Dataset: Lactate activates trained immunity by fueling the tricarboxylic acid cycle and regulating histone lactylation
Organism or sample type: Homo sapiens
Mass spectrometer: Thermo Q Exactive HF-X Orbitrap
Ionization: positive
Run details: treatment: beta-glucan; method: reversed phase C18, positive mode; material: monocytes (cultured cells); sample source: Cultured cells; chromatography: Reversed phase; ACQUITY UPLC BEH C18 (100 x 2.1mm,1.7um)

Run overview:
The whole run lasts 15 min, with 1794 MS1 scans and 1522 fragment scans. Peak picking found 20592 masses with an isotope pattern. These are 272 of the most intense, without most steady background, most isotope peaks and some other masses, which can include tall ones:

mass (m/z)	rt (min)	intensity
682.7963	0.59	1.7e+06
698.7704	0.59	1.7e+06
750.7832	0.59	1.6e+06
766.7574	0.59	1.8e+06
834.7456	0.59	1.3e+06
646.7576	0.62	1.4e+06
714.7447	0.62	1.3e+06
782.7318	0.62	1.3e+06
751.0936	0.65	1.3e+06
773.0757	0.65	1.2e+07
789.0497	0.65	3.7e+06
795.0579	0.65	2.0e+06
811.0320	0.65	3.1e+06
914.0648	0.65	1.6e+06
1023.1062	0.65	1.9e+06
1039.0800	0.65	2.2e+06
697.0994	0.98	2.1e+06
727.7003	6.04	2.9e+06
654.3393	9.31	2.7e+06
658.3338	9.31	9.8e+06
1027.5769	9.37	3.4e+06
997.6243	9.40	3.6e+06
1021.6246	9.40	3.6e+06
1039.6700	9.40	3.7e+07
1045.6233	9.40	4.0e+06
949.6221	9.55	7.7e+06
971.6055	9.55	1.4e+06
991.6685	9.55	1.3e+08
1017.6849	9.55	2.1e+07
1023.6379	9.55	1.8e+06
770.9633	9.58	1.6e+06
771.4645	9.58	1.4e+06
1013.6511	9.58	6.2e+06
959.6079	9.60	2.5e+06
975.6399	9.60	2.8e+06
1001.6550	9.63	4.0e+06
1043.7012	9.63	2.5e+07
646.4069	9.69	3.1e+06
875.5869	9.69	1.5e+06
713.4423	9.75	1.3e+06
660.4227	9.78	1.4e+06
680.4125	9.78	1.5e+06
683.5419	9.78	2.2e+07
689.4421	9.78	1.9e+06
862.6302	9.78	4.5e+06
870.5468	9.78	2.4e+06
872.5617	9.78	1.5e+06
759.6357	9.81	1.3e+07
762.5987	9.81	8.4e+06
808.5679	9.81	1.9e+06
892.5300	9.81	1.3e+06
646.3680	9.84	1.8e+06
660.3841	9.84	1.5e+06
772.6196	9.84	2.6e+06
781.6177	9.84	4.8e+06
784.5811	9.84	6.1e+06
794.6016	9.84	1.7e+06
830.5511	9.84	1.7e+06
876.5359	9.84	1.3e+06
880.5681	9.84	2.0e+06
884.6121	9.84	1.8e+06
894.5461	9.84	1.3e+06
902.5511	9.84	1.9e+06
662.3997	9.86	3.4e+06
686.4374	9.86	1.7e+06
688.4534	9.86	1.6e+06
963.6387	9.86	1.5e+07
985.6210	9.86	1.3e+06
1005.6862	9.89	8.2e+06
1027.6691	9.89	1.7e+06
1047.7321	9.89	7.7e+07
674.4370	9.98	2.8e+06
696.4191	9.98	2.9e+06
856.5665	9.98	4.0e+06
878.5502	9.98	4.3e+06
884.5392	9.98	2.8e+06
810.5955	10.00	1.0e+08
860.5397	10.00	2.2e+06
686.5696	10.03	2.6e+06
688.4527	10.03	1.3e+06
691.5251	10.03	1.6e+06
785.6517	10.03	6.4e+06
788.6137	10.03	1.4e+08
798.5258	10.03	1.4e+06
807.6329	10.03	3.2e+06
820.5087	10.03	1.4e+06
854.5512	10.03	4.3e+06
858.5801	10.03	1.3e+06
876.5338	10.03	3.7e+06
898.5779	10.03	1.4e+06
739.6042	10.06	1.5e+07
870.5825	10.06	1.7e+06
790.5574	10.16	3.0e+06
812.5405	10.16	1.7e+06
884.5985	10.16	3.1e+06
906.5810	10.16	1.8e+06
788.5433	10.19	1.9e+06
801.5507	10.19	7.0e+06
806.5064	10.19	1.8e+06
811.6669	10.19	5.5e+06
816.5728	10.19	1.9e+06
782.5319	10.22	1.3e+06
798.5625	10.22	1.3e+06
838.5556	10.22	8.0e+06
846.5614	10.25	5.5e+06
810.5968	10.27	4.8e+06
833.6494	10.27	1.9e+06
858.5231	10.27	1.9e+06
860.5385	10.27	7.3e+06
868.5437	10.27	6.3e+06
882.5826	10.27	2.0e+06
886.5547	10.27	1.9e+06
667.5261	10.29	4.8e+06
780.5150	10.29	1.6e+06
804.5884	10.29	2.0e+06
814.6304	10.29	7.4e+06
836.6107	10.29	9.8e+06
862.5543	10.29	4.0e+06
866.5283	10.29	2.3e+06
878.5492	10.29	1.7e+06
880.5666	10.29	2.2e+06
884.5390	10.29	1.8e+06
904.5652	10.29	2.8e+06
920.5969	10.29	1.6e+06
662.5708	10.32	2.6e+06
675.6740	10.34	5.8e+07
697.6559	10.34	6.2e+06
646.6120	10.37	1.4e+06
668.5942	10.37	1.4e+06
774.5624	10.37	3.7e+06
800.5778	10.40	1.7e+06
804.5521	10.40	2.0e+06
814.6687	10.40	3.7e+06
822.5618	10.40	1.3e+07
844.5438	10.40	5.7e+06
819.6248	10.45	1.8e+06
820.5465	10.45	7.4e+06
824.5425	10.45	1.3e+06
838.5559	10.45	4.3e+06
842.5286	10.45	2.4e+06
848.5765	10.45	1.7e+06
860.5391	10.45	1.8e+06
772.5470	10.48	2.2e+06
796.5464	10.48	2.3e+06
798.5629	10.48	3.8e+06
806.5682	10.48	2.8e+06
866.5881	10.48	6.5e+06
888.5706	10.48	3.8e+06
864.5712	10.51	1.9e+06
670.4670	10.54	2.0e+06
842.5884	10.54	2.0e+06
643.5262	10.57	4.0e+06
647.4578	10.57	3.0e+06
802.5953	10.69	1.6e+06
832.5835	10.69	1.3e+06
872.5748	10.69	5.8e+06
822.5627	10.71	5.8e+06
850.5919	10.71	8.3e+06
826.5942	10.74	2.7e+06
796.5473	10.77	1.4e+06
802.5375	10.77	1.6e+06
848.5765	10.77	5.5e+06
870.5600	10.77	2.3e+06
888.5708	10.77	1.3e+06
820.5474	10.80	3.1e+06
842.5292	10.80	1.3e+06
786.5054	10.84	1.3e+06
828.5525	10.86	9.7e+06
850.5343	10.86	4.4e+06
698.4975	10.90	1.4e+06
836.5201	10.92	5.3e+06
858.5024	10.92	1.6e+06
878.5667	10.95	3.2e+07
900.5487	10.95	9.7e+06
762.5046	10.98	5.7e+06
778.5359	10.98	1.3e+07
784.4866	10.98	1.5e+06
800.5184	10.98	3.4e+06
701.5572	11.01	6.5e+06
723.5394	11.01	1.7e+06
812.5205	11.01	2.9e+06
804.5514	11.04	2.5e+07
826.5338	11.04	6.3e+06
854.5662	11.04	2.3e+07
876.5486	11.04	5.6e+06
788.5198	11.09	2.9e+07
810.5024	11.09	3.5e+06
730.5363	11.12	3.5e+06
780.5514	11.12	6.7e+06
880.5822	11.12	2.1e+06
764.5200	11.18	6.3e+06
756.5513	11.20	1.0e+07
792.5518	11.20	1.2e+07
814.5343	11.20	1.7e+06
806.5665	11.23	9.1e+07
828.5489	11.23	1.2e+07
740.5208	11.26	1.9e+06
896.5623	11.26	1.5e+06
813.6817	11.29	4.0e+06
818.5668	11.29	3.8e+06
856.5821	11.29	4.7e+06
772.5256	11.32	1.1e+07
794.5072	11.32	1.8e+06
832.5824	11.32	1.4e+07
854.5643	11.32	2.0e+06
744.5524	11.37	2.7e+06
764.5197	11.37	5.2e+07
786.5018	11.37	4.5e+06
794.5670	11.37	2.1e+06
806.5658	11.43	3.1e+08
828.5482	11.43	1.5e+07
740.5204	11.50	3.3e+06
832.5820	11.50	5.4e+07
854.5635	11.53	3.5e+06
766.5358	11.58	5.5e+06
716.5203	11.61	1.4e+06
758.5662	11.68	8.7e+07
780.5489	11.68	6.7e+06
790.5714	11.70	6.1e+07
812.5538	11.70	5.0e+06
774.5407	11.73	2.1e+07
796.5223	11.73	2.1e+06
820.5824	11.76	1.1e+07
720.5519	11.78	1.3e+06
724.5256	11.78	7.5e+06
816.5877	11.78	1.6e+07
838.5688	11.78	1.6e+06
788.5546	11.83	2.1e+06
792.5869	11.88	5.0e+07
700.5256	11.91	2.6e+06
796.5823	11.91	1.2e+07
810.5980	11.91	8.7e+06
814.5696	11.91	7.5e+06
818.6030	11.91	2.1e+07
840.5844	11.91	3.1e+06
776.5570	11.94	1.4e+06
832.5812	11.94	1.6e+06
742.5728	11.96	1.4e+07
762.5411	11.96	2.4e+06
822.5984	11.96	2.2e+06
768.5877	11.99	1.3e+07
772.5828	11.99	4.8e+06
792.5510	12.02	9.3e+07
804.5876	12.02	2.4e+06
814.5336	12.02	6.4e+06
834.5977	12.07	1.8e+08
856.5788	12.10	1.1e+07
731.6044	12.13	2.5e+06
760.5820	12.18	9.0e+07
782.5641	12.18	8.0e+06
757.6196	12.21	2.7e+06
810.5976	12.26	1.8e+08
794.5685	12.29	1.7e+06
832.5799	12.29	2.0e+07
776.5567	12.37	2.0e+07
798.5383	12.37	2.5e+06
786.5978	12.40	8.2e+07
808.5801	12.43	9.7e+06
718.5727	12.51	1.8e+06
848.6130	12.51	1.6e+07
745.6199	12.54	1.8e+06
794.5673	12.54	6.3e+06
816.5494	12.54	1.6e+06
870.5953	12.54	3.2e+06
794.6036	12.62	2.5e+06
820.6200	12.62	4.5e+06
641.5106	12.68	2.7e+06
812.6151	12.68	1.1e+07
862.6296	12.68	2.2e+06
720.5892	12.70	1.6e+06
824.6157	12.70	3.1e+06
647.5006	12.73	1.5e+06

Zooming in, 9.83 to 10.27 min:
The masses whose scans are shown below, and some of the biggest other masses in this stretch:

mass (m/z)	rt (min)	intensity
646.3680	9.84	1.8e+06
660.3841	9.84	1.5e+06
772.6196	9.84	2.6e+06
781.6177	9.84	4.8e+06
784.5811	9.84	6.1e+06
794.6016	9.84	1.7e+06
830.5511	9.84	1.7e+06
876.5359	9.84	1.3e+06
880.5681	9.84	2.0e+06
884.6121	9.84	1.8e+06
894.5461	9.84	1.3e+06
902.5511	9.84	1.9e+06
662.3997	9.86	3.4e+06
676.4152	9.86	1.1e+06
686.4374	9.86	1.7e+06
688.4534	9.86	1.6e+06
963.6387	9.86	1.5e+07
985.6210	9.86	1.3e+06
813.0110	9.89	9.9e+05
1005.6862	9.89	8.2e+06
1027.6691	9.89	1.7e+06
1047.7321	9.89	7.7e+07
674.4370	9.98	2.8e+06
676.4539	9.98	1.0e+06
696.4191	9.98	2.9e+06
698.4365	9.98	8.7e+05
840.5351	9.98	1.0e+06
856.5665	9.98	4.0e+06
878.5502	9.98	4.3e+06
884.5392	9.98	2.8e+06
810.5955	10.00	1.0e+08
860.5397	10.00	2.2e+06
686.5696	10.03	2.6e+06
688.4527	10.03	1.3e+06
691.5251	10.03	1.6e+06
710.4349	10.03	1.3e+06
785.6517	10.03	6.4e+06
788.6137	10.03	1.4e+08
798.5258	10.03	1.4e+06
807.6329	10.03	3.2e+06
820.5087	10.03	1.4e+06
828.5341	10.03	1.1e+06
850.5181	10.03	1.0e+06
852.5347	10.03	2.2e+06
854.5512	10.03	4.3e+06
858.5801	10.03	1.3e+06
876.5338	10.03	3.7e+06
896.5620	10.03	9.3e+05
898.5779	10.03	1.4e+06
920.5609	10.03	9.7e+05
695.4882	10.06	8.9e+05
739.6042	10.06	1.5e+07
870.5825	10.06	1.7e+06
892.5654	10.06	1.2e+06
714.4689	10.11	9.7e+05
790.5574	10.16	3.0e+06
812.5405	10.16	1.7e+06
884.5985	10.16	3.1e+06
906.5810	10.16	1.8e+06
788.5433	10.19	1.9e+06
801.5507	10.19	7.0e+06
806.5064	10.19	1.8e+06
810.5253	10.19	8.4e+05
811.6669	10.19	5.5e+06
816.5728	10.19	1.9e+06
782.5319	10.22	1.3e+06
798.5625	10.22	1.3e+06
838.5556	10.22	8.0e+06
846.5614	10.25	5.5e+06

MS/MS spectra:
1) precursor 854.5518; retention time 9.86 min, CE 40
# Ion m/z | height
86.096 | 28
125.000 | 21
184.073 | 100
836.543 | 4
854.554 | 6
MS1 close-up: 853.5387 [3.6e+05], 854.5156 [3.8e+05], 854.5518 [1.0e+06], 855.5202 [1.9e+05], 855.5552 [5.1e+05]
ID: Tentative composition C44H82NNaO11P+. This ion alone may not settle the call. (p = 0.67)

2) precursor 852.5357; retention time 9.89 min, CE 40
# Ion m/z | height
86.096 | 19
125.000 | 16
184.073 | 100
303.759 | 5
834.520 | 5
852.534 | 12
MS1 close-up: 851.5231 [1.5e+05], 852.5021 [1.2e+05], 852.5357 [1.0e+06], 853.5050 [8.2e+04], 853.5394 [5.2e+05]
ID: Tentative composition C46H79NO11P+. This ion alone may not settle the call. (p = 0.66)

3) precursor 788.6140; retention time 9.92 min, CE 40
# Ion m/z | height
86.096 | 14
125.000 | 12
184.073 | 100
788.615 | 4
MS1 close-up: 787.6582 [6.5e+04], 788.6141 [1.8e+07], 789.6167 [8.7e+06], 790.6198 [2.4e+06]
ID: Lipid: PC 36:1 (C44H86NO8P, [M+H]+).

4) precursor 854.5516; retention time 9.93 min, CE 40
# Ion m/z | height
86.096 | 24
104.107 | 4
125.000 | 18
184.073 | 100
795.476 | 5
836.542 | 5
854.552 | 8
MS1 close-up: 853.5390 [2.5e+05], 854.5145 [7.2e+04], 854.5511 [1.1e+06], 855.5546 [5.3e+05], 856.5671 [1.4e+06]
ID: Tentative composition C44H82NNaO11P+. This ion alone may not settle the call. (p = 0.71)

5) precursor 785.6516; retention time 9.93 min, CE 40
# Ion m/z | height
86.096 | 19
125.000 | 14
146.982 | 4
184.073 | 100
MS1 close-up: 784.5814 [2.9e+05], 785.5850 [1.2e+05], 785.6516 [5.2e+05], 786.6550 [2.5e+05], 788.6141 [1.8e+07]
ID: Lipid SM 40:2;O2 (C45H89N2O6P, [M+H]+); chains and positions are not fixed. (p = 0.99)

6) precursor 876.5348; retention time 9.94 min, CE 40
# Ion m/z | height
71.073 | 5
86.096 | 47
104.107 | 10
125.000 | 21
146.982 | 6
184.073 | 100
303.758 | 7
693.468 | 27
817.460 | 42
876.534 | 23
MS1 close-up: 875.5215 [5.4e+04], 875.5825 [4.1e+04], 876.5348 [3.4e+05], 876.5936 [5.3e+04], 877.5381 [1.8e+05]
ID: By mass alone: 104.107 C5H14NO+, 86.096 C5H12N+. No formula scored well. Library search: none.

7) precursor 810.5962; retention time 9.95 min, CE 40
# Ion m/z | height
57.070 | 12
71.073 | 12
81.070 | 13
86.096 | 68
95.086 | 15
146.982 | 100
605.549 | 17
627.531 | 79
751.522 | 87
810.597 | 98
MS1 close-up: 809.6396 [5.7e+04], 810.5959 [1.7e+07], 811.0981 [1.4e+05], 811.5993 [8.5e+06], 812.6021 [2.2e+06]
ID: Elutes with scan 3, and the two masses fit one molecule, C44H86NO8P, as [M+H]+ there and [M+Na]+ here. Neutral losses: C3H9N to 751.522. Probably PC 36:1, C44H86NO8P, as [M+Na]+. This ion alone may not settle the call. (p = 0.90)

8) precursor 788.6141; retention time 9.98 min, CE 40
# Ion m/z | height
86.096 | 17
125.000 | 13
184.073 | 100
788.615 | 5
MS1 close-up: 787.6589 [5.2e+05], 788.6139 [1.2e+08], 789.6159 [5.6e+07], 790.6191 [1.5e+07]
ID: Lipid: PC 36:1 (C44H86NO8P, [M+H]+).

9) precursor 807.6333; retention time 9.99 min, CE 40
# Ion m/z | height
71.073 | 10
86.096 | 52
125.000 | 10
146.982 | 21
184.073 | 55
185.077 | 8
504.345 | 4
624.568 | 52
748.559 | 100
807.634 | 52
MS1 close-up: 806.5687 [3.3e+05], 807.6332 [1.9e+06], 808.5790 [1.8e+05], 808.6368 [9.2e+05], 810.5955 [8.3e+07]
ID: Elutes with scan 5, and together they fit one molecule, C45H89N2O6P, as [M+H]+ there and [M+Na]+ here. That would make the ion C45H89N2NaO6P+.

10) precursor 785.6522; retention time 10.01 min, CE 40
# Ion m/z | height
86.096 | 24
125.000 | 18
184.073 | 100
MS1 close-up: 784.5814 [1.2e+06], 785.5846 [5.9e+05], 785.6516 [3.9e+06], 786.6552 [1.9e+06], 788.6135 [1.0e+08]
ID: Lipid SM 40:2;O2 (C45H89N2O6P, [M+H]+); chains and positions are not fixed. (p = 1.00)

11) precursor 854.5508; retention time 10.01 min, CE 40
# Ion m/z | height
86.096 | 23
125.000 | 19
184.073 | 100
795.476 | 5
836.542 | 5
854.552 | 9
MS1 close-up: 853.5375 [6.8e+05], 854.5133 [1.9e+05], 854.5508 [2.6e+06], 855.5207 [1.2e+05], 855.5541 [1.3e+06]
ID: Tentatively the lipid PC 38:6;O3 (C46H80NO11P, [M+H]+). (p = 0.64)

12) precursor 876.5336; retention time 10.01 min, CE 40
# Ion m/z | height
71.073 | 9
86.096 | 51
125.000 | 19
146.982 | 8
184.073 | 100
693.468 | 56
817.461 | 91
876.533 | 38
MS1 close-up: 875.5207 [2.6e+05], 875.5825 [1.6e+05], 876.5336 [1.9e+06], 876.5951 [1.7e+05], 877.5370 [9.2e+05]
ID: Comes out with scan 11, and the two masses fit one molecule, C46H80NO11P, as [M+H]+ there and [M+Na]+ here. Going by this scan only: Neutral losses: C3H9N to 817.461. By mass alone: 86.096 C5H12N+. No formula scored well. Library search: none.

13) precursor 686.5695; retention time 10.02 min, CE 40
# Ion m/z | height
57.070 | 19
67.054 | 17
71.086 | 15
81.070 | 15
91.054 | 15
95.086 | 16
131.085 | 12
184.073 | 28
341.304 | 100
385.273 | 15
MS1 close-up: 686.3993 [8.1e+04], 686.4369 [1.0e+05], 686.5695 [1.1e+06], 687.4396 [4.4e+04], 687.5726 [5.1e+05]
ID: Ion formula C43H76NO5+; adduct and structure open. (p = 1.00) Likely class: Glycerolipids.

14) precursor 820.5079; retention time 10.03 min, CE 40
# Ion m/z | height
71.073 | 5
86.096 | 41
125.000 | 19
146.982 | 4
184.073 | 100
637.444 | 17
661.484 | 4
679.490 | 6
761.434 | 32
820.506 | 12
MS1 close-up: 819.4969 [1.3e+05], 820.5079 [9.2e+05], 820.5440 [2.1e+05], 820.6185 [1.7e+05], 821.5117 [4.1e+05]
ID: Neutral losses: C3H9N to 761.434. By mass alone: 86.096 C5H12N+. No formula scored well. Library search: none.

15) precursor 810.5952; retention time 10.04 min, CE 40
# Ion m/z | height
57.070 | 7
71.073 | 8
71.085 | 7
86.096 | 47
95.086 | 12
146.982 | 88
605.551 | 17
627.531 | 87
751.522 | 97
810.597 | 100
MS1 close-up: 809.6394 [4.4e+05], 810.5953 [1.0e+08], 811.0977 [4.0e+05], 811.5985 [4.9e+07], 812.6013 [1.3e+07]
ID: Comes out with scan 3, and together they fit one molecule, C44H86NO8P, as [M+H]+ there and [M+Na]+ here. Neutral losses: C3H9N to 751.522. Probably PC 36:1, C44H86NO8P, as [M+Na]+. This ion alone may not settle the call. (p = 0.90)

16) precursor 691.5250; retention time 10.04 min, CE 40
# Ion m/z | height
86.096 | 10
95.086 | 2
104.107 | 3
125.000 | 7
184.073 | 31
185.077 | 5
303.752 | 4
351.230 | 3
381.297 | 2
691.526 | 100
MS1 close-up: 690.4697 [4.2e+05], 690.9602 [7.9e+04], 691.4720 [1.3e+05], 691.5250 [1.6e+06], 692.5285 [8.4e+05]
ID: By mass alone: 104.107 C5H14NO+, 95.086 C7H11+, 86.096 C5H12N+. No formula scored well. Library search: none.

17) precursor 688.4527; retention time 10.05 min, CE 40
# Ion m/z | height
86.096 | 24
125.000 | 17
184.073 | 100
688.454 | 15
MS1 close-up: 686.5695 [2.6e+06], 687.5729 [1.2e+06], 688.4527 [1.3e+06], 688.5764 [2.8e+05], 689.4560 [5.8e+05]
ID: Tentative composition C36H67NO9P+. (p = 0.88)

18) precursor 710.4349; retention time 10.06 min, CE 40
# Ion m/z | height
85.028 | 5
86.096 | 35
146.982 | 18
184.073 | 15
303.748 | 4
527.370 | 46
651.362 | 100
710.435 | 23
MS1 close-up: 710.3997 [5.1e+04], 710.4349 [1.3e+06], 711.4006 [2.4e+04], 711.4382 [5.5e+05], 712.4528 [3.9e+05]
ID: Neutral losses: C3H9N to 651.362. Tentatively the lipid PC 28:3;O (C36H66NO9P, [M+Na]+). (p = 0.78)

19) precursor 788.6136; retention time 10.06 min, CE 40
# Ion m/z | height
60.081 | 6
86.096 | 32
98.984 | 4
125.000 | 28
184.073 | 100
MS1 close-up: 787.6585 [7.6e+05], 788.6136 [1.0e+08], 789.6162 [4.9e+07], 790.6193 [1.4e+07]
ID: Level 3: PC 36:1 | C44H86NO8P | [M+H]+.

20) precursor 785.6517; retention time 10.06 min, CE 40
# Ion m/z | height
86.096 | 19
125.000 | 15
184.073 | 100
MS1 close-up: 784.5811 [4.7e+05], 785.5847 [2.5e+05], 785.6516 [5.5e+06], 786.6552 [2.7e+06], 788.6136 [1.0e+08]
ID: [M+H]+ of SM 40:2;O2, C45H89N2O6P (rule-based lipid annotation). Sum composition; the individual chains are not resolved.

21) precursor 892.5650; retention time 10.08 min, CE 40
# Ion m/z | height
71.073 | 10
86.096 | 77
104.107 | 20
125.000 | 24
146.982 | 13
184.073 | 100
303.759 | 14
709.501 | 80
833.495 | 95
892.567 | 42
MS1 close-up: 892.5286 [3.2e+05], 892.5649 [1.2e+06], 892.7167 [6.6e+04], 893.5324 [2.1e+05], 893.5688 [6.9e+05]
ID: Neutral losses: C3H9N to 833.495. By mass alone: 104.107 C5H14NO+, 86.096 C5H12N+. No formula scored well. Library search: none.

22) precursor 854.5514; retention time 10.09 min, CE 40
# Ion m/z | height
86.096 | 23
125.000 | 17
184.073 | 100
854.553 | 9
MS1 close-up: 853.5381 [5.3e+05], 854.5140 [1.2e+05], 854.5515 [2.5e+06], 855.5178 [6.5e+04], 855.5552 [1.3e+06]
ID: Tentatively the lipid PC 38:6;O3 (C46H80NO11P, [M+H]+). (p = 0.64)

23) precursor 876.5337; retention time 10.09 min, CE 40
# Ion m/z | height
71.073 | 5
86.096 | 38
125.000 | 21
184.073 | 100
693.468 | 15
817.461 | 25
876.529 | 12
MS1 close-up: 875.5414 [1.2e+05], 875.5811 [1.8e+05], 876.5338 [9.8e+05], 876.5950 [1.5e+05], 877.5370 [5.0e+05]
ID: Appears at about the same time as scan 11, and together they fit one molecule, C46H80NO11P, as [M+H]+ there and [M+Na]+ here. Without that clue: Neutral losses: C3H9N to 817.461. By mass alone: 86.096 C5H12N+. No formula scored well. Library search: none.

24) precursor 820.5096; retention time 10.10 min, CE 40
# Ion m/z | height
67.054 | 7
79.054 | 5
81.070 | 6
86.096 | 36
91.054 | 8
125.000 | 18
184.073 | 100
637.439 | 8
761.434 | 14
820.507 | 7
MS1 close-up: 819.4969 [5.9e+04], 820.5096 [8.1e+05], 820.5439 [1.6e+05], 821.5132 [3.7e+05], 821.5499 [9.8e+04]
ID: By mass alone: 91.054 C7H7+, 86.096 C5H12N+, 81.070 C6H9+, 79.054 C6H7+, 67.054 C5H7+. No formula scored well. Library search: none.

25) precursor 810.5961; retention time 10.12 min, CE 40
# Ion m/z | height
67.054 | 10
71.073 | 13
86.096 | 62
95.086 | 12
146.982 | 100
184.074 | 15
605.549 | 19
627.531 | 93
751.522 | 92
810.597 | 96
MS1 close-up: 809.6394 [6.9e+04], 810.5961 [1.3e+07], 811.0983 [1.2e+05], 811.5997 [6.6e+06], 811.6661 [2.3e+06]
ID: Elutes with scan 3, and the two masses fit one molecule, C44H86NO8P, as [M+H]+ there and [M+Na]+ here. Lipid PC 36:1 (C44H86NO8P, [M+Na]+); chains and positions are not fixed. This ion alone may not settle the call. (p = 0.90)

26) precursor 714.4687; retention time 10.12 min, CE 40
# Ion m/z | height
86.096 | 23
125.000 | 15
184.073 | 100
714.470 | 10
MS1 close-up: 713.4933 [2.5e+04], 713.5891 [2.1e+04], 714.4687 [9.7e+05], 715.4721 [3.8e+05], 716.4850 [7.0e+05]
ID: Ion formula C38H69NO9P+; adduct and structure open. (p = 0.90) Likely class: Glycerophospholipids.

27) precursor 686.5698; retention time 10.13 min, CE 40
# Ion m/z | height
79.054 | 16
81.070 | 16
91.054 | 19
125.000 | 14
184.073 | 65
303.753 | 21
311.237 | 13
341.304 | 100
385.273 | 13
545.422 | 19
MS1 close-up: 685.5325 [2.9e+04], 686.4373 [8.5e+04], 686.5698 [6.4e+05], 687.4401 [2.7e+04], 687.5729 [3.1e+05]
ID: By mass alone: 91.054 C7H7+, 81.070 C6H9+, 79.054 C6H7+. No formula scored well. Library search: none.

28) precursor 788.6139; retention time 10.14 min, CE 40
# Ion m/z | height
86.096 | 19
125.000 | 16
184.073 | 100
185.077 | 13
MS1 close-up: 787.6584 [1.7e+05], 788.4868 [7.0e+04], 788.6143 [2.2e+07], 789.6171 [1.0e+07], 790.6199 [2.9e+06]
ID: Fragments are those of a phosphatidylcholine. Mass fits PC 36:1, C44H86NO8P, as [M+H]+.

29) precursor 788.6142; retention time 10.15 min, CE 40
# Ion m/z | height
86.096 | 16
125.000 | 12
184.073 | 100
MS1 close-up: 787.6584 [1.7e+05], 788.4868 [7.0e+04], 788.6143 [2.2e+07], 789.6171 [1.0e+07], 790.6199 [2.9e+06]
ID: Level 3: PC 36:1 | C44H86NO8P | [M+H]+.

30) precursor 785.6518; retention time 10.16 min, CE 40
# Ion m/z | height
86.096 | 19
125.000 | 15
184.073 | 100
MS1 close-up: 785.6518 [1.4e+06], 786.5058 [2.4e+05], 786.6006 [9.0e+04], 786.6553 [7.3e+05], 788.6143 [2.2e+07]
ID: sphingomyelin; SM 40:2;O2; C45H89N2O6P; [M+H]+.

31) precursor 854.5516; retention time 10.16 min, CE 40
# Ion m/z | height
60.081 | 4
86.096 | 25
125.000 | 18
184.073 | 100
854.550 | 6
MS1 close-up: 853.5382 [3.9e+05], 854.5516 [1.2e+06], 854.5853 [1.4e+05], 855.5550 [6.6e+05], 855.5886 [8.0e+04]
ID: Tentatively the lipid PC 38:6;O3 (C46H80NO11P, [M+H]+). (p = 0.64)

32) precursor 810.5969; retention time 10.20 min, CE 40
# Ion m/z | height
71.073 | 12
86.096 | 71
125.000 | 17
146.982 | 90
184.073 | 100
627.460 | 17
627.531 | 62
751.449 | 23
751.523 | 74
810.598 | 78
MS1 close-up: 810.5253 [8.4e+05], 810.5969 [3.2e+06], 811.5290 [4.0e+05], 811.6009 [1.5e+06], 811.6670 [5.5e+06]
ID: This mass peaks at the same time as that of scan 3, and together they fit one molecule, C44H86NO8P, as [M+H]+ there and [M+Na]+ here. That would make the ion C44H86NNaO8P+.

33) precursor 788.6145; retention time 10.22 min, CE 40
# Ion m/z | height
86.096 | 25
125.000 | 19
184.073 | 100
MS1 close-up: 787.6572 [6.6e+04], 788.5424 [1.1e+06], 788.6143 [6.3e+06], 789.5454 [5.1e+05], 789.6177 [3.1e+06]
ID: Level 3: PC 36:1 | C44H86NO8P | [M+H]+. Sum composition; the individual chains are not resolved.

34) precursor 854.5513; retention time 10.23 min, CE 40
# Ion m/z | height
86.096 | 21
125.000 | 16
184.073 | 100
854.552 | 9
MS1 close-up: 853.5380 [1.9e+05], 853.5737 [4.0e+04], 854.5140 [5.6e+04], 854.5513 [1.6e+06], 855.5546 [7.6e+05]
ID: Tentatively the lipid PC 38:6;O3 (C46H80NO11P, [M+H]+). (p = 0.64)

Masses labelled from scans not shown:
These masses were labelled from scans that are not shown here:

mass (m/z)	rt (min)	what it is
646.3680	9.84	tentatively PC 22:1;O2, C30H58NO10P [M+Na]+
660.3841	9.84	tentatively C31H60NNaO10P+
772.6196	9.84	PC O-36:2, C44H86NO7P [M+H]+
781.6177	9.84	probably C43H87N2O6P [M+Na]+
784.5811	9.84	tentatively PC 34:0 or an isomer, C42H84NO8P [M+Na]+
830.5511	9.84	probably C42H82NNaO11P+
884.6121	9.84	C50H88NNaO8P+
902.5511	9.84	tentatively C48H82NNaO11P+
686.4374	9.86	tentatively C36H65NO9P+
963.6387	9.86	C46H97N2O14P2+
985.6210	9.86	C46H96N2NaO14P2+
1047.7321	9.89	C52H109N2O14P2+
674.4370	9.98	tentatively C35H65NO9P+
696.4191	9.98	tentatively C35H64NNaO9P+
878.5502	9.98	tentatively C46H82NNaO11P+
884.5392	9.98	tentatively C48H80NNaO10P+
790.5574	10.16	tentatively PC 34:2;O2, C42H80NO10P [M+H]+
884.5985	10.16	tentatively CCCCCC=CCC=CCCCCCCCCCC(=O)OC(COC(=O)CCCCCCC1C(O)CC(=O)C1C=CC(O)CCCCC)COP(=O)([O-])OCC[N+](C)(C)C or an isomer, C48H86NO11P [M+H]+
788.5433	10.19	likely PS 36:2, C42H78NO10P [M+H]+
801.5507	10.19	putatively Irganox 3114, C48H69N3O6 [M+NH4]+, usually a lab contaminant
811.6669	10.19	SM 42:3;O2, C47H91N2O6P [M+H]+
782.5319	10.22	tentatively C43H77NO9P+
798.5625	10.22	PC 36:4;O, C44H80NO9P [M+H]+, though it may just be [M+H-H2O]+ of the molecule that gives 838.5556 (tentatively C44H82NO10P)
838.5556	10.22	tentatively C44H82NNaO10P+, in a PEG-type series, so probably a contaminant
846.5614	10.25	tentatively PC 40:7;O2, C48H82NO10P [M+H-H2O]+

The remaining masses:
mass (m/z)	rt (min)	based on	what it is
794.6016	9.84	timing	probably [M+Na]+ of the molecule that gives 772.6196 (PC O-36:2)
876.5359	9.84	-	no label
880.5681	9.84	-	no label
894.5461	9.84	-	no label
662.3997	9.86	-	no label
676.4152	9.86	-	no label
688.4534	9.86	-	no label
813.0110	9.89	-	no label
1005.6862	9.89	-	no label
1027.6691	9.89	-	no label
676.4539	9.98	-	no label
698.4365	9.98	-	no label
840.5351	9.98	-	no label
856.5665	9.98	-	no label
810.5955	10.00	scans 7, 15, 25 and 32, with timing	probably [M+Na]+ of the molecule that gives 788.6137 (PC 36:1)
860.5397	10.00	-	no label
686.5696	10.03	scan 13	C43H76NO5+
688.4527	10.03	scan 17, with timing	probably [M+H]+ of the molecule that gives 710.4349 (tentatively PC 28:3;O)
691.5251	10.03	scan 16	no label
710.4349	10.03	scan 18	tentatively PC 28:3;O, C36H66NO9P [M+Na]+
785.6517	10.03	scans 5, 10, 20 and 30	SM 40:2;O2, C45H89N2O6P [M+H]+
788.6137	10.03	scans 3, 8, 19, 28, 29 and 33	PC 36:1, C44H86NO8P [M+H]+
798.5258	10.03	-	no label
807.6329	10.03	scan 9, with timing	probably [M+Na]+ of the molecule that gives 785.6517 (SM 40:2;O2)
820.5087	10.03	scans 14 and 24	no label
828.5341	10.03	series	probably an ethoxylated polymer, one of a series 44.026 Da apart in neutral mass
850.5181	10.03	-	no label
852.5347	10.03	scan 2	tentatively C46H79NO11P+
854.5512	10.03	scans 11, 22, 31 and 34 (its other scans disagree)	tentatively PC 38:6;O3, C46H80NO11P [M+H]+, though it lies in a PEG-type series
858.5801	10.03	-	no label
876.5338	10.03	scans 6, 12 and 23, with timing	probably [M+Na]+ of the molecule that gives 854.5512 (tentatively PC 38:6;O3), though it lies in a PEG-type series
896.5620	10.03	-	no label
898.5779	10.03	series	probably an ethoxylated polymer, one of a series 44.026 Da apart in neutral mass
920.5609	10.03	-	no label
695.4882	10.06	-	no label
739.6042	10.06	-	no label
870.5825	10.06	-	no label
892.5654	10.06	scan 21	no label
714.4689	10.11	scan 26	C38H69NO9P+
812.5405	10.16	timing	probably [M+Na]+ of the molecule that gives 790.5574 (tentatively PC 34:2;O2)
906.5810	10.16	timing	probably [M+Na]+ of the molecule that gives 884.5985 (C48H86NO11P)
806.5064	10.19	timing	probably [M+Na]+ of the molecule that gives 801.5507 (putatively Irganox 3114), usually a lab contaminant
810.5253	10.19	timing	probably [M+Na]+ of the molecule that gives 788.5433 (likely PS 36:2)
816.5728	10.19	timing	probably [M+H]+ of the molecule that gives 838.5556 (tentatively C44H82NO10P), in a PEG-type series, so probably a contaminant

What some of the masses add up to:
- At 9.84 min, 2 masses probably come from one molecule, PC O-36:2 (C44H86NO7P): 772.6196 [M+H]+ and 794.6016 [M+Na]+.
- At 10.03 min, 2 masses probably come from one molecule, PC 36:1 (C44H86NO8P): 788.6137 [M+H]+ and 810.5955 [M+Na]+.
- At 10.03 min, 2 masses probably come from one molecule, SM 40:2;O2 (C45H89N2O6P): 785.6517 [M+H]+ and 807.6329 [M+Na]+.
- At 10.03 min, 2 masses probably come from one molecule, tentatively PC 38:6;O3 (C46H80NO11P), though it lies in a PEG-type series: 854.5512 [M+H]+ and 876.5338 [M+Na]+.
- At 10.03 min, 2 masses probably come from one molecule, tentatively PC 28:3;O (C36H66NO9P): 710.4349 [M+Na]+ and 688.4527 [M+H]+.
- At 10.16 min, 2 masses probably come from one molecule, tentatively CCCCCC=CCC=CCCCCCCCCCC(=O)OC(COC(=O)CCCCCCC1C(O)CC(=O)C1C=CC(O)CCCCC)COP(=O)([O-])OCC[N+](C)(C)C or an isomer (C48H86NO11P): 884.5985 [M+H]+ and 906.5810 [M+Na]+.
- At 10.16 min, 2 masses probably come from one molecule, tentatively PC 34:2;O2 (C42H80NO10P): 790.5574 [M+H]+ and 812.5405 [M+Na]+.
- At 10.19 min, 2 masses probably come from one molecule, putatively Irganox 3114 (C48H69N3O6), usually a lab contaminant: 801.5507 [M+NH4]+ and 806.5064 [M+Na]+.
- At 10.19 min, 2 masses probably come from one molecule, likely PS 36:2 (C42H78NO10P): 788.5433 [M+H]+ and 810.5253 [M+Na]+.
- At 10.22 min, 2 masses probably come from one molecule, C44H82NO10P, in a PEG-type series, so probably a contaminant: 838.5556 [M+Na]+ and 816.5728 [M+H]+.